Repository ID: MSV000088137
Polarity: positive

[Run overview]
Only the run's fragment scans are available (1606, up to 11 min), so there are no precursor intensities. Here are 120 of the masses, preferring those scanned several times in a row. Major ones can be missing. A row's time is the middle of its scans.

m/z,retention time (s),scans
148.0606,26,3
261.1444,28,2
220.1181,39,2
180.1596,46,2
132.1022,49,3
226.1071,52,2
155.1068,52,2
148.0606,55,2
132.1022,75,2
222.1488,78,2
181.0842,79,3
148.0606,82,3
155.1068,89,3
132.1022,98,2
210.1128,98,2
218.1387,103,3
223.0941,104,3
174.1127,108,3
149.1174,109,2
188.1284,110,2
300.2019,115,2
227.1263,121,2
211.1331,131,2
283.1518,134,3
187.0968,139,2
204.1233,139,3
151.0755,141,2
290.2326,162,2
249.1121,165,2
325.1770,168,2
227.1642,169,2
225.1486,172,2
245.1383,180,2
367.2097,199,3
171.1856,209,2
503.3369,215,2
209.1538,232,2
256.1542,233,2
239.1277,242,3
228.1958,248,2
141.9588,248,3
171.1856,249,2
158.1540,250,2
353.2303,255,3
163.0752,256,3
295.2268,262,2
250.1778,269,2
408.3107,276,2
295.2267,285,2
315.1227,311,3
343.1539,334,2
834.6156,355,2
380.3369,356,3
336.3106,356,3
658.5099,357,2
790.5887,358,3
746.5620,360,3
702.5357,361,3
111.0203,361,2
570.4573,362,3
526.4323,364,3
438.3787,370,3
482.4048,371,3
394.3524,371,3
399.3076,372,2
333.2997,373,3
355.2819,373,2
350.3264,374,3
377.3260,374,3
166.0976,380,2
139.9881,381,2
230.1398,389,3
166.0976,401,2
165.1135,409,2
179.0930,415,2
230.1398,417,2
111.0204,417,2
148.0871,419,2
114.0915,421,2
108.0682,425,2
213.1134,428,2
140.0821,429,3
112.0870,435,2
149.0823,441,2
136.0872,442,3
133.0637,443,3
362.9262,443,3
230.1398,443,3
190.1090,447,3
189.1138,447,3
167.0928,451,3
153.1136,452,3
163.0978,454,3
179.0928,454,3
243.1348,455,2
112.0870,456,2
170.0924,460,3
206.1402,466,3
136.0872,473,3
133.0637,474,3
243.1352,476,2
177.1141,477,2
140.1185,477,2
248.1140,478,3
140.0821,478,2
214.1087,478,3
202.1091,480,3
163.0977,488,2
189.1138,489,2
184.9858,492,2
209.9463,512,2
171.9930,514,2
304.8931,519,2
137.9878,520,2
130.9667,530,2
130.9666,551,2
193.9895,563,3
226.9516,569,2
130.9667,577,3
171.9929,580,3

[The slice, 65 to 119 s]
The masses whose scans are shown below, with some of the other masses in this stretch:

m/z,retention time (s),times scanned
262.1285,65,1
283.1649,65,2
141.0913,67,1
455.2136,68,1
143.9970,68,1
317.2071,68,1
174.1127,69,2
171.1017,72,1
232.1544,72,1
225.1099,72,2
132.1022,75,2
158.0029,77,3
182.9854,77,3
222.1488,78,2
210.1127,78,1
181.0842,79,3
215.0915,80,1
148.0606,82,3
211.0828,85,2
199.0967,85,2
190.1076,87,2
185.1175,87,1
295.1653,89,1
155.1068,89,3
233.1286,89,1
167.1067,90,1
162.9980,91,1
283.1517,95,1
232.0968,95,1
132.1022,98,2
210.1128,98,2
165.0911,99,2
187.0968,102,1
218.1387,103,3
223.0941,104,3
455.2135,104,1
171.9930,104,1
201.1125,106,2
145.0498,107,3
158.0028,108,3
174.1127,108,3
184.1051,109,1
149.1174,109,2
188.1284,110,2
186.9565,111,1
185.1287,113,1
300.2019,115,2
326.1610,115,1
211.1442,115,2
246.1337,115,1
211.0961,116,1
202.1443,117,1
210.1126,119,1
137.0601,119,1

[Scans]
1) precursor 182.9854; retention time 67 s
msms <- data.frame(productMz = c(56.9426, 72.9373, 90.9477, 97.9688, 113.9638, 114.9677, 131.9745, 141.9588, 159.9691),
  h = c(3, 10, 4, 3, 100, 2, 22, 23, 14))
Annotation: Reads as inorganic or metal-containing ion. Estimated probability 0.80.

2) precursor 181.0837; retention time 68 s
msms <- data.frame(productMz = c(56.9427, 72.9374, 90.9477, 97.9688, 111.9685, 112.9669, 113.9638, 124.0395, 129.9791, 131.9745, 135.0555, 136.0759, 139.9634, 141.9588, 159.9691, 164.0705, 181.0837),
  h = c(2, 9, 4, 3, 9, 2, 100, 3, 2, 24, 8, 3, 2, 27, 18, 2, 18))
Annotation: Composition C8H14NaO3+; not identified further. Another ion of the same compound would help confirm this. Some main peaks are unassigned, so the spectrum may be mixed.

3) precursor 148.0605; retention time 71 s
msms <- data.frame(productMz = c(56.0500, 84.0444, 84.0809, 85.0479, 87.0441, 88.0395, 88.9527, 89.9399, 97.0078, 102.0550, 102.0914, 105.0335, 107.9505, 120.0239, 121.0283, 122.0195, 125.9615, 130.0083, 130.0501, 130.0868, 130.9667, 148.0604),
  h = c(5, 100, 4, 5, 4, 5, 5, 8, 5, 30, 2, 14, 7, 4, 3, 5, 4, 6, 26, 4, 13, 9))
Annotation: [M+H]+ of C5H9NO4, probably glutamic acid, NC(CCC(=O)O)C(=O)O. Estimated probability 0.90. Class: Carboxylic acids and derivatives.
Structure candidates for C5H9NO4 [M+H]+, most likely first:
0.90 glutamic acid, NC(CCC(=O)O)C(=O)O
0.10 other
Peak formulas, by exact mass:
56.0500 = C3H6N+ loss of C2H4O4
84.0444 = C4H6NO+ loss of CH2O2 + H2O
87.0441 = C4H7O2+ loss of CH3NO2
88.0395 = C3H6NO2+ loss of C2H4O2
102.0550 = C4H8NO2+ loss of CH2O2
130.0501 = C5H8NO3+ loss of H2O
148.0604 = C5H10NO4+ precursor

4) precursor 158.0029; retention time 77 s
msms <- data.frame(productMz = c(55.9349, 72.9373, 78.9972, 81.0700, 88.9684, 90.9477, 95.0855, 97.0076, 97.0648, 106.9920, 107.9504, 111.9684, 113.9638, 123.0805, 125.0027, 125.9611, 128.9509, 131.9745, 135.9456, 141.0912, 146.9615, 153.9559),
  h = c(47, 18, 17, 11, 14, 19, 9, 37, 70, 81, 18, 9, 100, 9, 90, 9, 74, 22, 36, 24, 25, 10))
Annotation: Likely iron adduct ion: FeC5H10O2+. Estimated probability 0.97.

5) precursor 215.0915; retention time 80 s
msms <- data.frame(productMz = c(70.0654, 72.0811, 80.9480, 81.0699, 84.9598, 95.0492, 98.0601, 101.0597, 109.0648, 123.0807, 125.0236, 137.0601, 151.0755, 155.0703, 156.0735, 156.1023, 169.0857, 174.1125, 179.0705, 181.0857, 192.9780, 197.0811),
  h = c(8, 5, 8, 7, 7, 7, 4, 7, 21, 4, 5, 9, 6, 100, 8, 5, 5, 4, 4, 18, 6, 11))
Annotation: C10H15O5+; most likely C10H14O5 as [M+H]+. No structure assigned. Estimated probability 0.92.
Peak formulas, by exact mass:
81.0699 = C6H9+
95.0492 = C6H7O+
101.0597 = C5H9O2+
109.0648 = C7H9O+
123.0807 = C8H11O+ loss of C2H4O4
125.0236 = C6H5O3+ loss of C4H10O2
137.0601 = C8H9O2+ loss of C2H6O3
151.0755 = C9H11O2+ loss of CH2O2 + H2O
155.0703 = C8H11O3+ loss of C2H4O2
169.0857 = C9H13O3+ loss of CH2O2
197.0811 = C10H13O4+ loss of H2O

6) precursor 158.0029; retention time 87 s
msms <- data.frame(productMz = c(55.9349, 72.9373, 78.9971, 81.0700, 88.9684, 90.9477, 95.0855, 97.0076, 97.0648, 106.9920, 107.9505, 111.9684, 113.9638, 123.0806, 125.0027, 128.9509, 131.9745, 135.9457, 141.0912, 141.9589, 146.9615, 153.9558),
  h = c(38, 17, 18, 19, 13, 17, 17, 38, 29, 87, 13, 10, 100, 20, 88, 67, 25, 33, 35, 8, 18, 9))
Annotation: Likely iron adduct ion: FeC5H10O2+. Estimated probability 0.97.

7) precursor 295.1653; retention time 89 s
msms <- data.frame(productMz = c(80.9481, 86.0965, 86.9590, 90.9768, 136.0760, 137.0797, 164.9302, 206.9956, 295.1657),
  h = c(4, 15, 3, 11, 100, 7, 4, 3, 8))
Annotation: [M+H]+ of C15H22N2O4; probably H-Tyr-Ile-OH, CCC(C)C(NC(=O)C(N)Cc1ccc(O)cc1)C(=O)O or a near isomer. Estimated probability 0.79.
Peak formulas, by exact mass:
86.0965 = C5H12N+
136.0760 = C8H10NO+
295.1657 = C15H23N2O4+ precursor

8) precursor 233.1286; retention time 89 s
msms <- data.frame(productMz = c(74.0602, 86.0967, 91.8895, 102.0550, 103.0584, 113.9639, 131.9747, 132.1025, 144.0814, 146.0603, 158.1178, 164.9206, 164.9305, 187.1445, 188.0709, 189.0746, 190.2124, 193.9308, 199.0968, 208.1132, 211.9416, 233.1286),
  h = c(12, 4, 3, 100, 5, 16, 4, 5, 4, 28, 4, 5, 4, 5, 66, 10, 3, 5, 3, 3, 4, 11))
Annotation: [M+H]+ of C13H16N2O2; best candidate, uncertain: 2-(dimethylamino)-3-(1H-indol-3-yl)propanoic acid, CN(C)C(Cc1c[nH]c2ccccc12)C(=O)O. Estimated probability 0.70.
Structure candidates for C13H16N2O2 [M+H]+, most likely first:
0.70 2-(dimethylamino)-3-(1H-indol-3-yl)propanoic acid, CN(C)C(Cc1c[nH]c2ccccc12)C(=O)O
0.30 other
Peak formulas, by exact mass:
74.0602 = C3H8NO+
86.0967 = C5H12N+
102.0550 = C4H8NO2+
146.0603 = C9H8NO+ loss of C4H9NO
188.0709 = C11H10NO2+ loss of C2H7N
233.1286 = C13H17N2O2+ precursor

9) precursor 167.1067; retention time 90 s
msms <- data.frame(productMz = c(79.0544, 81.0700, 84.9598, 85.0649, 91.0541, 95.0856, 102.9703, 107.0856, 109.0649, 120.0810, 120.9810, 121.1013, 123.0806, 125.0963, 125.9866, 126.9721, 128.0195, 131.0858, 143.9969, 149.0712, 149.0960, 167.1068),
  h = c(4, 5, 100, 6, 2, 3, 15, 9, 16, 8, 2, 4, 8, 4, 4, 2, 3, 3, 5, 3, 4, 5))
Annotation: C10H15O2+; most likely C10H14O2 as [M+H]+. No structure assigned. Some main peaks are unassigned, so the spectrum may be mixed.

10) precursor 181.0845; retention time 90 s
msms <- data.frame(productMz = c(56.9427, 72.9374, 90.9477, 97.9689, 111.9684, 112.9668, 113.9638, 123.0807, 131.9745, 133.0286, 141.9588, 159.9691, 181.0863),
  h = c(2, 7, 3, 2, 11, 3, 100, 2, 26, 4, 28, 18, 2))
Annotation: Reads as inorganic or metal-containing ion. Estimated probability 0.80.

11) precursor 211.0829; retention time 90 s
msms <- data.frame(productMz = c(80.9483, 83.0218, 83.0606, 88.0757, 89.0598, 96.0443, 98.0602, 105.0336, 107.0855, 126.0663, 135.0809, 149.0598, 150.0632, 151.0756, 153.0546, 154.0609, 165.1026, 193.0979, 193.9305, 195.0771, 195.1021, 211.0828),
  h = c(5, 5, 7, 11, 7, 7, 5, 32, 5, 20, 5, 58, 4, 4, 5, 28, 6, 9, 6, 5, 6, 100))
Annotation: C8H11N4O3+; most likely C8H10N4O3 as [M+H]+. No structure assigned. This scan alone may not settle the call. Estimated probability 0.92.
Structure candidates for C8H10N4O3 [M+H]+, most likely first:
0.38 1,3,7-trimethyluric acid, Cn1c(=O)c2c(nc(O)n2C)n(C)c1=O
0.11 1,7,9-trimethyl-3H-purine-2,6,8-trione, Cn1c(=O)[nH]c2c(c1=O)n(C)c(=O)n2C
0.09 1,3,9-trimethyluric acid, Cn1c(=O)c2[nH]c(=O)n(C)c2n(C)c1=O
0.42 other
Peak formulas, by exact mass:
83.0606 = C4H7N2+
89.0598 = C4H9O2+
96.0443 = C5H6NO+
98.0602 = C5H8NO+
126.0663 = C5H8N3O+ loss of C3H3NO2
154.0609 = C6H8N3O2+ loss of C2H3NO
211.0828 = C8H11N4O3+ precursor

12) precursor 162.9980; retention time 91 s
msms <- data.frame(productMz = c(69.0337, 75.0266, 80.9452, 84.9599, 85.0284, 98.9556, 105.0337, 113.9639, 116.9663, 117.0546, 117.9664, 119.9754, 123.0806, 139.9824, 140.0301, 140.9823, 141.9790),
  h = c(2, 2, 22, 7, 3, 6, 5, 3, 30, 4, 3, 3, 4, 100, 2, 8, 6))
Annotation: Reads as inorganic or metal-containing ion. Estimated probability 0.80.

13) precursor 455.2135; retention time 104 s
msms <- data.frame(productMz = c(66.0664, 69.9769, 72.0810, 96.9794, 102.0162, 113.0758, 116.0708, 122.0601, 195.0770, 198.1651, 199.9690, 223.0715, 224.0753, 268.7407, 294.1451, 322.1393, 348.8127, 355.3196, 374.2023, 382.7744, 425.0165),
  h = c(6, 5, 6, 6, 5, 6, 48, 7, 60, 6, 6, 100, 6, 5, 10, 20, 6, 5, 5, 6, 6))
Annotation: By mass alone: 122.0601 C7H8NO+, 116.0708 C5H10NO2+, 72.0810 C4H10N+. No confident formula. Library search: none.

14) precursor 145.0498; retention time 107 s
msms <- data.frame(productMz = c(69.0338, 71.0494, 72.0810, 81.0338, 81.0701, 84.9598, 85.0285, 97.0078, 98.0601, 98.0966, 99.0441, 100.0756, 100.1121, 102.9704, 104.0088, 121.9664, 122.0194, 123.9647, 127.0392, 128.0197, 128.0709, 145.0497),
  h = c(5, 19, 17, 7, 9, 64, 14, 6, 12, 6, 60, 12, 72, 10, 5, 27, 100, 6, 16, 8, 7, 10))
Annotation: Composition C6H9O4+; not identified further. Some main peaks are unassigned, so the spectrum may be mixed.

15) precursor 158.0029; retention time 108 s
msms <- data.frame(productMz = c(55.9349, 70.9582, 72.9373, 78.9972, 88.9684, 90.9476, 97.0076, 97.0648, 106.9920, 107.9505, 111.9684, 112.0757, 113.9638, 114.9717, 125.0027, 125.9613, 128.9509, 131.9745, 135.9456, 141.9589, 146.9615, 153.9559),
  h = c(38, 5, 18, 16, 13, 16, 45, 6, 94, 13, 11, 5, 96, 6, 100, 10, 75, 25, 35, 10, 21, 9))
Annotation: Likely iron adduct ion: FeC5H10O2+. This scan alone may not settle the call. Estimated probability 0.95.

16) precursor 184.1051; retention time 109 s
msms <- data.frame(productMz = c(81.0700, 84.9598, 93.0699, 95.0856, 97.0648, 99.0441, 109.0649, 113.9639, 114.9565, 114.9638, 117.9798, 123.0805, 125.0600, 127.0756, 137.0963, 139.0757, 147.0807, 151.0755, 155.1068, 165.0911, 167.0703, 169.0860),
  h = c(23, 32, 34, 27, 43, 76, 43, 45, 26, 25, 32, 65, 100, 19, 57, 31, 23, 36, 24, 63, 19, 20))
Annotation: Composition C10H15O3+; not identified further. The selected precursor is its M+1 isotope peak. Estimated probability 0.92.

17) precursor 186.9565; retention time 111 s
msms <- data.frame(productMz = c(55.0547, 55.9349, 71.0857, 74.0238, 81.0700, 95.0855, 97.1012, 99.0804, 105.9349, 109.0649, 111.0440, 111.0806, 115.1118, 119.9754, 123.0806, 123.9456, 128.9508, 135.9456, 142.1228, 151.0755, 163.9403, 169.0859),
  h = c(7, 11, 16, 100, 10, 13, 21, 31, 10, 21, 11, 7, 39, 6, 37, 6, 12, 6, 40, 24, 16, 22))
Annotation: Reads as inorganic or metal-containing ion. This scan alone may not settle the call. Estimated probability 0.78.

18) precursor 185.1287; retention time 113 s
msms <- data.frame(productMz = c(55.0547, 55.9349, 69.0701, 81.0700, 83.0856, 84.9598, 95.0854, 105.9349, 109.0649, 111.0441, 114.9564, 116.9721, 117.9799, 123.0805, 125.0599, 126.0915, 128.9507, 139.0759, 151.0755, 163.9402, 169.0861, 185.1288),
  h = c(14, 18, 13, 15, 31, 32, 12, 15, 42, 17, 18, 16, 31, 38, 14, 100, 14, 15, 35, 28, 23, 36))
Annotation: C9H17N2O2+; most likely C9H16N2O2 as [M+H]+. No structure assigned. Estimated probability 0.82.
Peak formulas, by exact mass:
55.0547 = C4H7+
69.0701 = C5H9+
81.0700 = C6H9+
83.0856 = C6H11+
95.0854 = C7H11+ loss of C2H6N2O2
109.0649 = C7H9O+ loss of C2H8N2O
111.0441 = C6H7O2+ loss of C3H10N2
123.0805 = C8H11O+ loss of CH6N2O
125.0599 = C7H9O2+ loss of C2H8N2
126.0915 = C7H12NO+ loss of C2H5NO
139.0759 = C8H11O2+ loss of CH6N2
185.1288 = C9H17N2O2+ precursor

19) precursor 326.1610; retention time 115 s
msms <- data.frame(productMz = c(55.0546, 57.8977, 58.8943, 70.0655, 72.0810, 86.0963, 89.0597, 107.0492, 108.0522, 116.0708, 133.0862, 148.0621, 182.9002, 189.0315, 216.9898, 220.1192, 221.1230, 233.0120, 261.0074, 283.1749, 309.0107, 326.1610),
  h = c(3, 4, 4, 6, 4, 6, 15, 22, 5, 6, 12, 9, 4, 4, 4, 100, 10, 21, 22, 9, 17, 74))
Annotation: Ion formula probably C17H20N5O2+. Estimated probability 0.58.
Structure candidates for C17H19N5O2 [M+H]+, most likely first:
0.50 4-[[[9-(oxan-2-yl)purin-6-yl]amino]methyl]phenol, Oc1ccc(CNc2ncnc3c2ncn3C2CCCCO2)cc1
0.50 other
Peak formulas, by exact mass:
70.0655 = C4H8N+
72.0810 = C4H10N+
86.0963 = C5H12N+
107.0492 = C7H7O+
116.0708 = C5H10NO2+
148.0621 = C6H6N5+
220.1192 = C10H14N5O+
326.1610 = C17H20N5O2+ precursor

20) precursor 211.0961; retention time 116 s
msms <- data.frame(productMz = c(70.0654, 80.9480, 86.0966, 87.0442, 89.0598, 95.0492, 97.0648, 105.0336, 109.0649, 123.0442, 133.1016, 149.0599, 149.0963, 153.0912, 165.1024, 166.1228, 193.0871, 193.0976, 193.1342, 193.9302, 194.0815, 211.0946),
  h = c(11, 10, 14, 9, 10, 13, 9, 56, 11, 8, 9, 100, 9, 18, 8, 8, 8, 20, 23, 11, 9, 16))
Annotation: By mass alone: 165.1024 C9H13N2O+, 153.0912 C9H13O2+, 149.0963 C10H13O+, 133.1016 C10H13+, 123.0442 C7H7O2+, 109.0649 C7H9O+, 97.0648 C6H9O+, 95.0492 C6H7O+, 89.0598 C4H9O2+, 87.0442 C4H7O2+, 70.0654 C4H8N+. No confident formula. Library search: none.

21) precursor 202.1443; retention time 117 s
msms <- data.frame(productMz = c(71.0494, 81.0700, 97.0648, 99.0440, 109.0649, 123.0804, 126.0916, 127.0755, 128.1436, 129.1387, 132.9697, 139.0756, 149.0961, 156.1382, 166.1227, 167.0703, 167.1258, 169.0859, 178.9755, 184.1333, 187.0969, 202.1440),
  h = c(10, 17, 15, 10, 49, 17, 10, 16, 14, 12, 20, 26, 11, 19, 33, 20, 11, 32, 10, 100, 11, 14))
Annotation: C10H20NO3+; most likely C10H19NO3 as [M+H]+. No structure assigned. Estimated probability 0.79.
Peak formulas, by exact mass:
71.0494 = C4H7O+
81.0700 = C6H9+
97.0648 = C6H9O+
99.0440 = C5H7O2+
109.0649 = C7H9O+
123.0804 = C8H11O+
126.0916 = C7H12NO+ loss of C3H8O2
127.0755 = C7H11O2+ loss of C3H9NO
128.1436 = C8H18N+ loss of C2H2O3
139.0756 = C8H11O2+
149.0961 = C10H13O+ loss of 2 H2O + NH3
156.1382 = C9H18NO+ loss of CH2O2
166.1227 = C10H16NO+ loss of 2 H2O
184.1333 = C10H18NO2+ loss of H2O
202.1440 = C10H20NO3+ precursor

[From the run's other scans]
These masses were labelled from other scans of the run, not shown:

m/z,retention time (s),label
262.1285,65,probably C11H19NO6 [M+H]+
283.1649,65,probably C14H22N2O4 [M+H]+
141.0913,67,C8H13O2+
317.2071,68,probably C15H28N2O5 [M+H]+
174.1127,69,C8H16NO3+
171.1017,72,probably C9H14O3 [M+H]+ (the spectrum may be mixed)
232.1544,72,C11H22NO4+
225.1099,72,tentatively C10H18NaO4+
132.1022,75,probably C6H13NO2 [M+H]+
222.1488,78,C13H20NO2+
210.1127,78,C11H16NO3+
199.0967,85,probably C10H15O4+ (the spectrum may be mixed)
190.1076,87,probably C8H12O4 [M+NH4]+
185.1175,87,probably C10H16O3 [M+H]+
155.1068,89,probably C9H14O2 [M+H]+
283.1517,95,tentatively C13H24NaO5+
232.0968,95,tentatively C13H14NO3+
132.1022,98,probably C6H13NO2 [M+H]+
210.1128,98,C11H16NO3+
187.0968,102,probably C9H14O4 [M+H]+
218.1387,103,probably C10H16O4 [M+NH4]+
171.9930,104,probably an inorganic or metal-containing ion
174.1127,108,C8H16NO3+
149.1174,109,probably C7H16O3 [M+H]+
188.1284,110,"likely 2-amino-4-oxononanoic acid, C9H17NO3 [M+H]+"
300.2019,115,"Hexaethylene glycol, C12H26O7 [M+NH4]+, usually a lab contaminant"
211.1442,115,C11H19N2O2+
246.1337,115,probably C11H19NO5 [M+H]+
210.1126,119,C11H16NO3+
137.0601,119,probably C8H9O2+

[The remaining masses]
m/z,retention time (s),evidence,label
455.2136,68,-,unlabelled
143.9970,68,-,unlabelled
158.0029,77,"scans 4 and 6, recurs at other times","probably an iron adduct ion (perhaps background, or a peak's tail)"
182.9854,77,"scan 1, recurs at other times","probably an inorganic or metal-containing ion (perhaps background, or a peak's tail)"
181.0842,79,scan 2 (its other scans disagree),probably C8H14NaO3+ (the spectrum may be mixed)
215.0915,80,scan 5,probably C10H14O5 [M+H]+
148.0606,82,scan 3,"likely glutamic acid, C5H9NO4 [M+H]+"
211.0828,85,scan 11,probably C8H10N4O3 [M+H]+
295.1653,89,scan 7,"likely H-Tyr-Ile-OH or an isomer, C15H22N2O4 [M+H]+"
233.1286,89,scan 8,"tentatively 2-(dimethylamino)-3-(1H-indol-3-yl)propanoic acid, C13H16N2O2 [M+H]+"
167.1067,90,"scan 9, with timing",probably [M+H-H2O]+ of the molecule that gives 185.1175 (C10H16O3)
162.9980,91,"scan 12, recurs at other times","probably an inorganic or metal-containing ion (perhaps background, or a peak's tail)"
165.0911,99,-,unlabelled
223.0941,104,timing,probably [M+Na]+ of the molecule that gives 218.1387 (C10H16O4)
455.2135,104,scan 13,unlabelled
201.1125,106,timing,probably [M+H]+ of the molecule that gives 218.1387 (C10H16O4)
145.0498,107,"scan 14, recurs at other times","probably C6H9O4+ (the spectrum may be mixed) (perhaps background, or a peak's tail)"
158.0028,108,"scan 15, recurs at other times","probably an iron adduct ion (perhaps background, or a peak's tail)"
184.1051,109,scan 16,perhaps an isotope peak of C10H15O3+
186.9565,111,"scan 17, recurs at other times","probably an inorganic or metal-containing ion (perhaps background, or a peak's tail)"
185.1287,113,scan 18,probably C9H16N2O2 [M+H]+
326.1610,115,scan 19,tentatively C17H20N5O2+
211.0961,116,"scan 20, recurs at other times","unlabelled (perhaps background, or a peak's tail)"
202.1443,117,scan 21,probably C10H19NO3 [M+H]+

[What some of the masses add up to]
- At 87 s, 2 masses probably come from one molecule, C10H16O3: 185.1175 [M+H]+ and 167.1067 [M+H-H2O]+.
- At 103 s, 3 masses probably come from one molecule, C10H16O4: 218.1387 [M+NH4]+, 201.1125 [M+H]+ and 223.0941 [M+Na]+.